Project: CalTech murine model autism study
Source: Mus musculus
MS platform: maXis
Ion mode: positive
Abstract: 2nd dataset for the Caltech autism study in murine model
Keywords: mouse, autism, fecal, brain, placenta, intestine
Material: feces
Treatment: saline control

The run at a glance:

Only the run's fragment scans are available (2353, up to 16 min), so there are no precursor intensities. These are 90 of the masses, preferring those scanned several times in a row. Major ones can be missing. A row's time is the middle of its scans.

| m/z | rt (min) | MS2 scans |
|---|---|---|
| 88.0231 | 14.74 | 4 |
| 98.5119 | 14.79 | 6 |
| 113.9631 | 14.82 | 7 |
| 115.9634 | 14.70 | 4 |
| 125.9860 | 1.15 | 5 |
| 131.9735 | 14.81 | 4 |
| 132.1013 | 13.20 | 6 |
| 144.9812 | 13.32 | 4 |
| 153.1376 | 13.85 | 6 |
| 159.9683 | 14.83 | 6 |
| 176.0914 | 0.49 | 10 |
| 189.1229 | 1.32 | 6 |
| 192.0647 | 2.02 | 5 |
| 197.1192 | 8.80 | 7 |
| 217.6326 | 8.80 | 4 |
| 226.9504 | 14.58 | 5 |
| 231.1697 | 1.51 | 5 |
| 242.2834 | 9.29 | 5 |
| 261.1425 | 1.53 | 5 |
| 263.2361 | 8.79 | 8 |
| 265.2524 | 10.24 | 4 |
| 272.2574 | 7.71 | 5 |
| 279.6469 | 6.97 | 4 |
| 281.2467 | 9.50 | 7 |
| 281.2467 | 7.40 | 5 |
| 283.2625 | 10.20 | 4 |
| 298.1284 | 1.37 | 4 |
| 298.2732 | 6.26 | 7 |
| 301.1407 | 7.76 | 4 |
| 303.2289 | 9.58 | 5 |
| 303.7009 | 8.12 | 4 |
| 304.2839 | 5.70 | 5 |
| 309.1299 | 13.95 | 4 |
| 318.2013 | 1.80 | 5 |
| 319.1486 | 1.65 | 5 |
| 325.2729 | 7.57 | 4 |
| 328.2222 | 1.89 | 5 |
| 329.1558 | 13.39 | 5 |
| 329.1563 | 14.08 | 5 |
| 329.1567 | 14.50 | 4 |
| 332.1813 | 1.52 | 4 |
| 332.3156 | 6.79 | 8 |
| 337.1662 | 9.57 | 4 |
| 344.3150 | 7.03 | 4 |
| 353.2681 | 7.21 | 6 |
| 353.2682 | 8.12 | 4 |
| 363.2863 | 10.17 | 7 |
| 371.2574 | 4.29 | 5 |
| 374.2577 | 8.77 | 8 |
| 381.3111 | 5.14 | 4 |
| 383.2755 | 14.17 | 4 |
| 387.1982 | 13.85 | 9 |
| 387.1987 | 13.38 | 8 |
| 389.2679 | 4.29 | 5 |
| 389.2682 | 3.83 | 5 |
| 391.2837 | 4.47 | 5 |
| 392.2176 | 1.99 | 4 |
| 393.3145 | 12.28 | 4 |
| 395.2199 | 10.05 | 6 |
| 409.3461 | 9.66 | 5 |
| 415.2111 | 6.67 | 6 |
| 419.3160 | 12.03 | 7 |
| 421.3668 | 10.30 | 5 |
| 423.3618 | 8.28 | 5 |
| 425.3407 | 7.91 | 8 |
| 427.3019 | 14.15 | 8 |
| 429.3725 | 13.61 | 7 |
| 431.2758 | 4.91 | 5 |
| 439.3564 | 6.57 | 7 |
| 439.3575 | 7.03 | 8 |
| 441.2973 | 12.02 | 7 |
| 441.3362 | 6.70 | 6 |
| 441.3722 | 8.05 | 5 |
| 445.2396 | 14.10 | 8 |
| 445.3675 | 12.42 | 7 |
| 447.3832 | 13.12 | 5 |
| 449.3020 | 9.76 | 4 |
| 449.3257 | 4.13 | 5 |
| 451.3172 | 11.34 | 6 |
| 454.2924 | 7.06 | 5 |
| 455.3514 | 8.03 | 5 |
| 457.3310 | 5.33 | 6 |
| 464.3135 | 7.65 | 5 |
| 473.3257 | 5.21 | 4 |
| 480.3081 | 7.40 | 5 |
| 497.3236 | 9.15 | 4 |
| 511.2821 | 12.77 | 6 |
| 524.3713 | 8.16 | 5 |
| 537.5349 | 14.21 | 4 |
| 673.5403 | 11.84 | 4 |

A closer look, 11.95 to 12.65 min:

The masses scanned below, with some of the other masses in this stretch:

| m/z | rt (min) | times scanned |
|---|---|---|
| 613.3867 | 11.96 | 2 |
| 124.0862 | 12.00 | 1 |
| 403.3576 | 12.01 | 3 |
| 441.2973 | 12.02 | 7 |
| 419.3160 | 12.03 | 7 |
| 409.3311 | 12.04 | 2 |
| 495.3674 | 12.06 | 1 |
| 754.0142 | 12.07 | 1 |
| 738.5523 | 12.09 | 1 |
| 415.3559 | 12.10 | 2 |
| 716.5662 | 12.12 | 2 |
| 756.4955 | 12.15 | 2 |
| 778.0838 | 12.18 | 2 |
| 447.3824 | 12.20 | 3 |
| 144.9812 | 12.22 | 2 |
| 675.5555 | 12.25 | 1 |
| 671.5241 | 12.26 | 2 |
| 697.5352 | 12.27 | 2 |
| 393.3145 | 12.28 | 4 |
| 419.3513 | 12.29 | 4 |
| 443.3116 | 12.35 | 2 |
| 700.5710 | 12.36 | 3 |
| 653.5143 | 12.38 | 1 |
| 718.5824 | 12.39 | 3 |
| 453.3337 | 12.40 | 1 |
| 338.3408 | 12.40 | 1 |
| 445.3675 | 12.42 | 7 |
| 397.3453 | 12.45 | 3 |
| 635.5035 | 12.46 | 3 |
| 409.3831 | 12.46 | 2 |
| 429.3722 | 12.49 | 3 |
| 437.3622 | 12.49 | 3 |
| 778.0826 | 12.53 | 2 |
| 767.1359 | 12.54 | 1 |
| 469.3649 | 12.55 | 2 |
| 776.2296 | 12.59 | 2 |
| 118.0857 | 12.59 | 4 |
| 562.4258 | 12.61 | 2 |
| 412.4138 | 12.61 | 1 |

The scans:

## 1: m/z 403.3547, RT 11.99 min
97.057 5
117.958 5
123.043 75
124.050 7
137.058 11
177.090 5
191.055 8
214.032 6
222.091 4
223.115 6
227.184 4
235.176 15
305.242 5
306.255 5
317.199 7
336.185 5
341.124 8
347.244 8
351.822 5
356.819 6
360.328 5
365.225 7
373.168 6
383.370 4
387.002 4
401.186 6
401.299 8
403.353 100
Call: Low-mass fragments fit 124.050 C5H6N3O+, 123.043 C7H7O2+.

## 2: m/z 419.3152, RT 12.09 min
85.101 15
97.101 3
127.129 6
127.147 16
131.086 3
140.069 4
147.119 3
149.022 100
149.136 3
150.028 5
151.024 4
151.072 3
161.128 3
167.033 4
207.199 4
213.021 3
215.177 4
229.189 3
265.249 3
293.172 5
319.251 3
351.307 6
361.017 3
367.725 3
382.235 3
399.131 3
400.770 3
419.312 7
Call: Composition C26H43O4+; not identified further. Likely class: Benzene and substituted derivatives.
Annotated peaks:
- m/z 419.312 C26H43O4+ precursor
- m/z 149.022 C8H5O3+
- m/z 127.147 C9H19+
- m/z 85.101 C6H13+
Structure candidates for C26H42O4 [M+H]+, most likely first:
- Diisononyl phthalate, CC(C)CCCCCCOC(=O)c1ccccc1C(=O)OCCCCCCC(C)C 26%
- Octyl decyl phthalate, CCCCCCCCCCOC(=O)c1ccccc1C(=O)OCCCCCCCC 6%
- Dinonyl phthalate, CCCCCCCCCOC(=O)c1ccccc1C(=O)OCCCCCCCCC 5%
- Bis(3,5,5-trimethylhexyl) phthalate, CC(CCOC(=O)c1ccccc1C(=O)OCCC(C)CC(C)(C)C)CC(C)(C)C 4%
- bis(2-ethylheptyl) benzene-1,2-dicarboxylate, CCCCCC(CC)COC(=O)c1ccccc1C(=O)OCC(CC)CCCCC 4%
- other 55%

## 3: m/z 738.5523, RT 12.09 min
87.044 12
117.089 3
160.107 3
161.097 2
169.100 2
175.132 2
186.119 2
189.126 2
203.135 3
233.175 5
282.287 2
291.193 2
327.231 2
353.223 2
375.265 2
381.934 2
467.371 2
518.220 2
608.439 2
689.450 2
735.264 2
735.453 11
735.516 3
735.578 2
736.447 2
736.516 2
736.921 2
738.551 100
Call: Low-mass fragments fit 160.107 C6H14N3O2+, 87.044 C4H7O2+.

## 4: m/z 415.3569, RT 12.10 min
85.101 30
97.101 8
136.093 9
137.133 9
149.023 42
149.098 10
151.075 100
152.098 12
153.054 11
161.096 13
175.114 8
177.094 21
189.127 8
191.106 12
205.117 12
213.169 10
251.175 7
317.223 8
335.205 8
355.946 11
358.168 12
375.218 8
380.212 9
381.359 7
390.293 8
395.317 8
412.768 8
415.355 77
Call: Best ion formula, uncertain: C28H47O2+. This scan alone may not settle the call.
Annotated peaks:
- m/z 415.355 C28H47O2+ precursor
- m/z 191.106 C12H15O2+
- m/z 189.127 C13H17O+
- m/z 161.096 C11H13O+
- m/z 151.075 C9H11O2+
- m/z 97.101 C7H13+
- m/z 85.101 C6H13+
Structure candidates for C28H46O2 [M+H]+, most likely first:
- CC(=CCCC1(C)CCc2cc(O)c(C)c(C)c2O1)CCCC(C)CCCC(C)C 5%
- CC(C)=CCCC(C)CCCC(C)CCCC1(C)CCc2cc(O)c(C)c(C)c2O1 5%
- CC(=CCCC(C)CCCC1(C)CCc2cc(O)c(C)c(C)c2O1)CCCC(C)C 4%
- CC(=CCCC1(C)CCc2c(C)c(O)cc(C)c2O1)CCCC(C)CCCC(C)C 4%
- CC(=CCCC(C)CCCC1(C)CCc2c(C)c(O)cc(C)c2O1)CCCC(C)C 4%
- other 78%

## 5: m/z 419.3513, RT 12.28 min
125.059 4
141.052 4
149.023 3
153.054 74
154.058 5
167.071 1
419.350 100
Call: Ion C27H47O3+, likely [M+H]+ of C27H46O3; structure open.
Annotated peaks:
- m/z 419.350 C27H47O3+ precursor
- m/z 153.054 C8H9O3+
- m/z 125.059 C7H9O2+
Structure candidates for C27H46O3 [M+H]+, most likely first:
- CCCCCCCCCCCCCCCCCCCCC1=CC(=O)C=C(OC)C1=O (in silico) 8%
- COc1c(O)cc(O)cc1CCC(C)CCCC(C)CCCC(C)CCC=C(C)C 4%
- other 88%

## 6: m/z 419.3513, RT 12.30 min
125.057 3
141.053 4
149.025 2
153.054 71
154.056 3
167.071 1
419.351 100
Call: Ion C27H47O3+, likely [M+H]+ of C27H46O3; structure open.
Annotated peaks:
- m/z 419.351 C27H47O3+ precursor
- m/z 153.054 C8H9O3+
- m/z 141.053 C7H9O3+
Structure candidates for C27H46O3 [M+H]+, most likely first:
- CCCCCCCCCCCCCCCCCCCCC1=CC(=O)C=C(OC)C1=O (in silico) 8%
- COc1c(O)cc(O)cc1CCC(C)CCCC(C)CCCC(C)CCC=C(C)C 4%
- other 88%

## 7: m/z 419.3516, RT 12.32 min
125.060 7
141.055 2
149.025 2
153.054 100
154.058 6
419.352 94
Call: Ion C27H47O3+, likely [M+H]+ of C27H46O3; structure open.
Annotated peaks:
- m/z 419.352 C27H47O3+ precursor
- m/z 153.054 C8H9O3+
- m/z 125.060 C7H9O2+
Structure candidates for C27H46O3 [M+H]+, most likely first:
- CCCCCCCCCCCCCCCCCCCCC1=CC(=O)C=C(OC)C1=O (in silico) 8%
- COc1c(O)cc(O)cc1CCC(C)CCCC(C)CCCC(C)CCC=C(C)C 4%
- other 88%

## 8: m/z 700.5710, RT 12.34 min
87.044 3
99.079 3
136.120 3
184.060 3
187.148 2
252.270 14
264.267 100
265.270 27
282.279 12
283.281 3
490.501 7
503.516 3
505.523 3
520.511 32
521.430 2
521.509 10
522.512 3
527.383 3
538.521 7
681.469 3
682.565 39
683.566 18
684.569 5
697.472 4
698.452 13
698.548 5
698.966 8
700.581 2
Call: Fragments are those of a hexosylceramide. Mass fits HexCer 18:1;O2/16:0, C40H77NO8, as [M+H]+.
Annotated peaks:
- m/z 282.279 C18H36NO+
- m/z 264.267 C18H34N+

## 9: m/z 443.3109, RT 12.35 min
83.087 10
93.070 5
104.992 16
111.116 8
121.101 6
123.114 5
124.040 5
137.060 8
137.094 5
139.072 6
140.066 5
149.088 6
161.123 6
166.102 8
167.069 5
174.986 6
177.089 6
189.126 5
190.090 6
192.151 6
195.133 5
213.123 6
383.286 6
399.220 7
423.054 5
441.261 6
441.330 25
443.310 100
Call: Low-mass fragments fit 137.060 C8H9O2+, 121.101 C9H13+, 111.116 C8H15+.

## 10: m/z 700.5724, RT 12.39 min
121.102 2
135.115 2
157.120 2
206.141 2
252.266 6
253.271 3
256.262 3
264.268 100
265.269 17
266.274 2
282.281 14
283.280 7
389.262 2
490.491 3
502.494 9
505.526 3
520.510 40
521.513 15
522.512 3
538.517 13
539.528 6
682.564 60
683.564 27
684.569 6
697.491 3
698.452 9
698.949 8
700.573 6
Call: Lipid: HexCer 18:1;O2/16:0 (C40H77NO8, [M+H]+).
Annotated peaks:
- m/z 700.573 C40H78NO8+ precursor
- m/z 538.517 C34H68NO3+
- m/z 264.268 C18H34N+

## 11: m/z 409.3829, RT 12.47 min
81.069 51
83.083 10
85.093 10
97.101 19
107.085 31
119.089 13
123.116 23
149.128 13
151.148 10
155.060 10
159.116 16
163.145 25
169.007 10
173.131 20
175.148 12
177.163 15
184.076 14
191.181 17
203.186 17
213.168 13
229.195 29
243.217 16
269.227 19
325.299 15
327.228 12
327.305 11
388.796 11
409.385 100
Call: Ranked ion formulas (unconfirmed): C30H49+, score 0.33. Low-mass fragments fit 173.131 C13H17+, 159.116 C12H15+, 151.148 C11H19+, 149.128 C6H17N2O2+, 123.116 C9H15+, 107.085 C8H11+, 81.069 C6H9+.

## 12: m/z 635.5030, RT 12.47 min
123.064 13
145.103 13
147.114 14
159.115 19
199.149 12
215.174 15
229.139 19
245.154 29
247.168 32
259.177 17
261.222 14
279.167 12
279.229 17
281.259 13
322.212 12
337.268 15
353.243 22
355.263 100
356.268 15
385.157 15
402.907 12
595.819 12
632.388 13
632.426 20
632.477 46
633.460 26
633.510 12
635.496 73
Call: No confident match or formula.

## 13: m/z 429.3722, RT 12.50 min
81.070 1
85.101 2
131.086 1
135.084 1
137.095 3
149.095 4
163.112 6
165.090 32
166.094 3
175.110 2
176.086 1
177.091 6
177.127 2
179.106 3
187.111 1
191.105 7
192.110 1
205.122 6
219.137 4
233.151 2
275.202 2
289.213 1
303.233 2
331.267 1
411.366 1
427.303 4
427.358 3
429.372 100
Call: Composition C29H49O2+; not identified further. Likely class: Prenol lipids.
Annotated peaks:
- m/z 429.372 C29H49O2+ precursor
- m/z 219.137 C14H19O2+
- m/z 205.122 C13H17O2+
- m/z 191.105 C12H15O2+
- m/z 179.106 C11H15O2+
- m/z 177.127 C12H17O+
- m/z 177.091 C11H13O2+
- m/z 165.090 C10H13O2+
- m/z 149.095 C10H13O+
- m/z 137.095 C9H13O+
- m/z 85.101 C6H13+
- m/z 81.070 C6H9+
Structure candidates for C29H48O2 [M+H]+, most likely first:
- Cc1c(C)c2c(c(C)c1O)CCC(C)(C=CCC(C)CCCC(C)CCCC(C)C)O2 26%
- other 74%

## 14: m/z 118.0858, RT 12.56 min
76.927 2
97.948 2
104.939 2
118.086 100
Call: Best ion formula, uncertain: C5H12NO2+.

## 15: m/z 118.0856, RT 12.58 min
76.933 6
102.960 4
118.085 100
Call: Best ion formula, uncertain: C5H12NO2+. This scan alone may not settle the call.

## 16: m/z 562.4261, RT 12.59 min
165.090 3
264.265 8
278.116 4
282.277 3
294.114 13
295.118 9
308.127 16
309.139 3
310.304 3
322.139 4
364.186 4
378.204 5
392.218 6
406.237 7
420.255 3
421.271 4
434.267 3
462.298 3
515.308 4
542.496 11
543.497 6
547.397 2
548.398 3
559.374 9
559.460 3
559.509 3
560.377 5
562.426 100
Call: Best ion formula, uncertain: C37H56NO3+.

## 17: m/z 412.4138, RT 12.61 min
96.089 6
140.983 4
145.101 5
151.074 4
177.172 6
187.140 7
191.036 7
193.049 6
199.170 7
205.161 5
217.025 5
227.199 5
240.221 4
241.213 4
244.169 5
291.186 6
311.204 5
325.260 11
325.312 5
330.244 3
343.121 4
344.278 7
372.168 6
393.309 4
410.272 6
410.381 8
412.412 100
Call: Best ion formula, uncertain: C26H54NO2+.

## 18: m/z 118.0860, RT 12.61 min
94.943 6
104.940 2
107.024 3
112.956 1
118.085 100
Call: Composition C5H12NO2+; not identified further.

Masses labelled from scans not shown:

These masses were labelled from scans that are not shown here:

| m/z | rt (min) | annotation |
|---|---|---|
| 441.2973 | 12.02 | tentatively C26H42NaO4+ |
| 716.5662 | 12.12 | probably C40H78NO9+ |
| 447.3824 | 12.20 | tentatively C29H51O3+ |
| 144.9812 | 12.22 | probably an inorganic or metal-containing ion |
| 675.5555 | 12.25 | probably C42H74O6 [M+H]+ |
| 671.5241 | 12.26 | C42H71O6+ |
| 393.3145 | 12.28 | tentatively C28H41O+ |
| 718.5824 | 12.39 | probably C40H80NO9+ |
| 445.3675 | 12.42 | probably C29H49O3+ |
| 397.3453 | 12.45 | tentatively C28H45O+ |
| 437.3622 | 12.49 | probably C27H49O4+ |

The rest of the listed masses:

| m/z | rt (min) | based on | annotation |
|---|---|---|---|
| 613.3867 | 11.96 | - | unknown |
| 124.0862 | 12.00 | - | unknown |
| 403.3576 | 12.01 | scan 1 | unknown |
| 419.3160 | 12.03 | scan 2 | C26H43O4+ |
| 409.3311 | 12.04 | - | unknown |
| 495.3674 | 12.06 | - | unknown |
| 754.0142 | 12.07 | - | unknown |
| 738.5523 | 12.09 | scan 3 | unknown |
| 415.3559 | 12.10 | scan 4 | tentatively C28H47O2+ |
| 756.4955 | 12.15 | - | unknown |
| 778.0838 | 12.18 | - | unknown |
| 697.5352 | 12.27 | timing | probably [M+Na]+ of the molecule that gives 675.5555 (C42H74O6) |
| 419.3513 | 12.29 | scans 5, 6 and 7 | probably C27H46O3 [M+H]+ |
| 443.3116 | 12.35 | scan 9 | unknown |
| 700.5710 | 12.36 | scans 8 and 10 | HexCer 18:1;O2/16:0, C40H77NO8 [M+H]+ |
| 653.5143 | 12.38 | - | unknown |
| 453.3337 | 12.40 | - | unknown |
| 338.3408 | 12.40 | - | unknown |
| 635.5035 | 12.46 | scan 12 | unknown |
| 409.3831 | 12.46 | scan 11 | unknown |
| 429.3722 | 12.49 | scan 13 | C29H49O2+ |
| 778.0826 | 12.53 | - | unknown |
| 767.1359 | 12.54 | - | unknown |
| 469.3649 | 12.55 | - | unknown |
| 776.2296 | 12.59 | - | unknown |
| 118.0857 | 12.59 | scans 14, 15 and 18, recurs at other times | tentatively C5H12NO2+ (perhaps background, or a peak's tail) |
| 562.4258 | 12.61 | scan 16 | tentatively C37H56NO3+ |
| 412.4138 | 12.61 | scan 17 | tentatively C26H54NO2+ |

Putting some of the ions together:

- At 12.25 min, 2 masses probably come from one molecule, C42H74O6: 675.5555 [M+H]+ and 697.5352 [M+Na]+.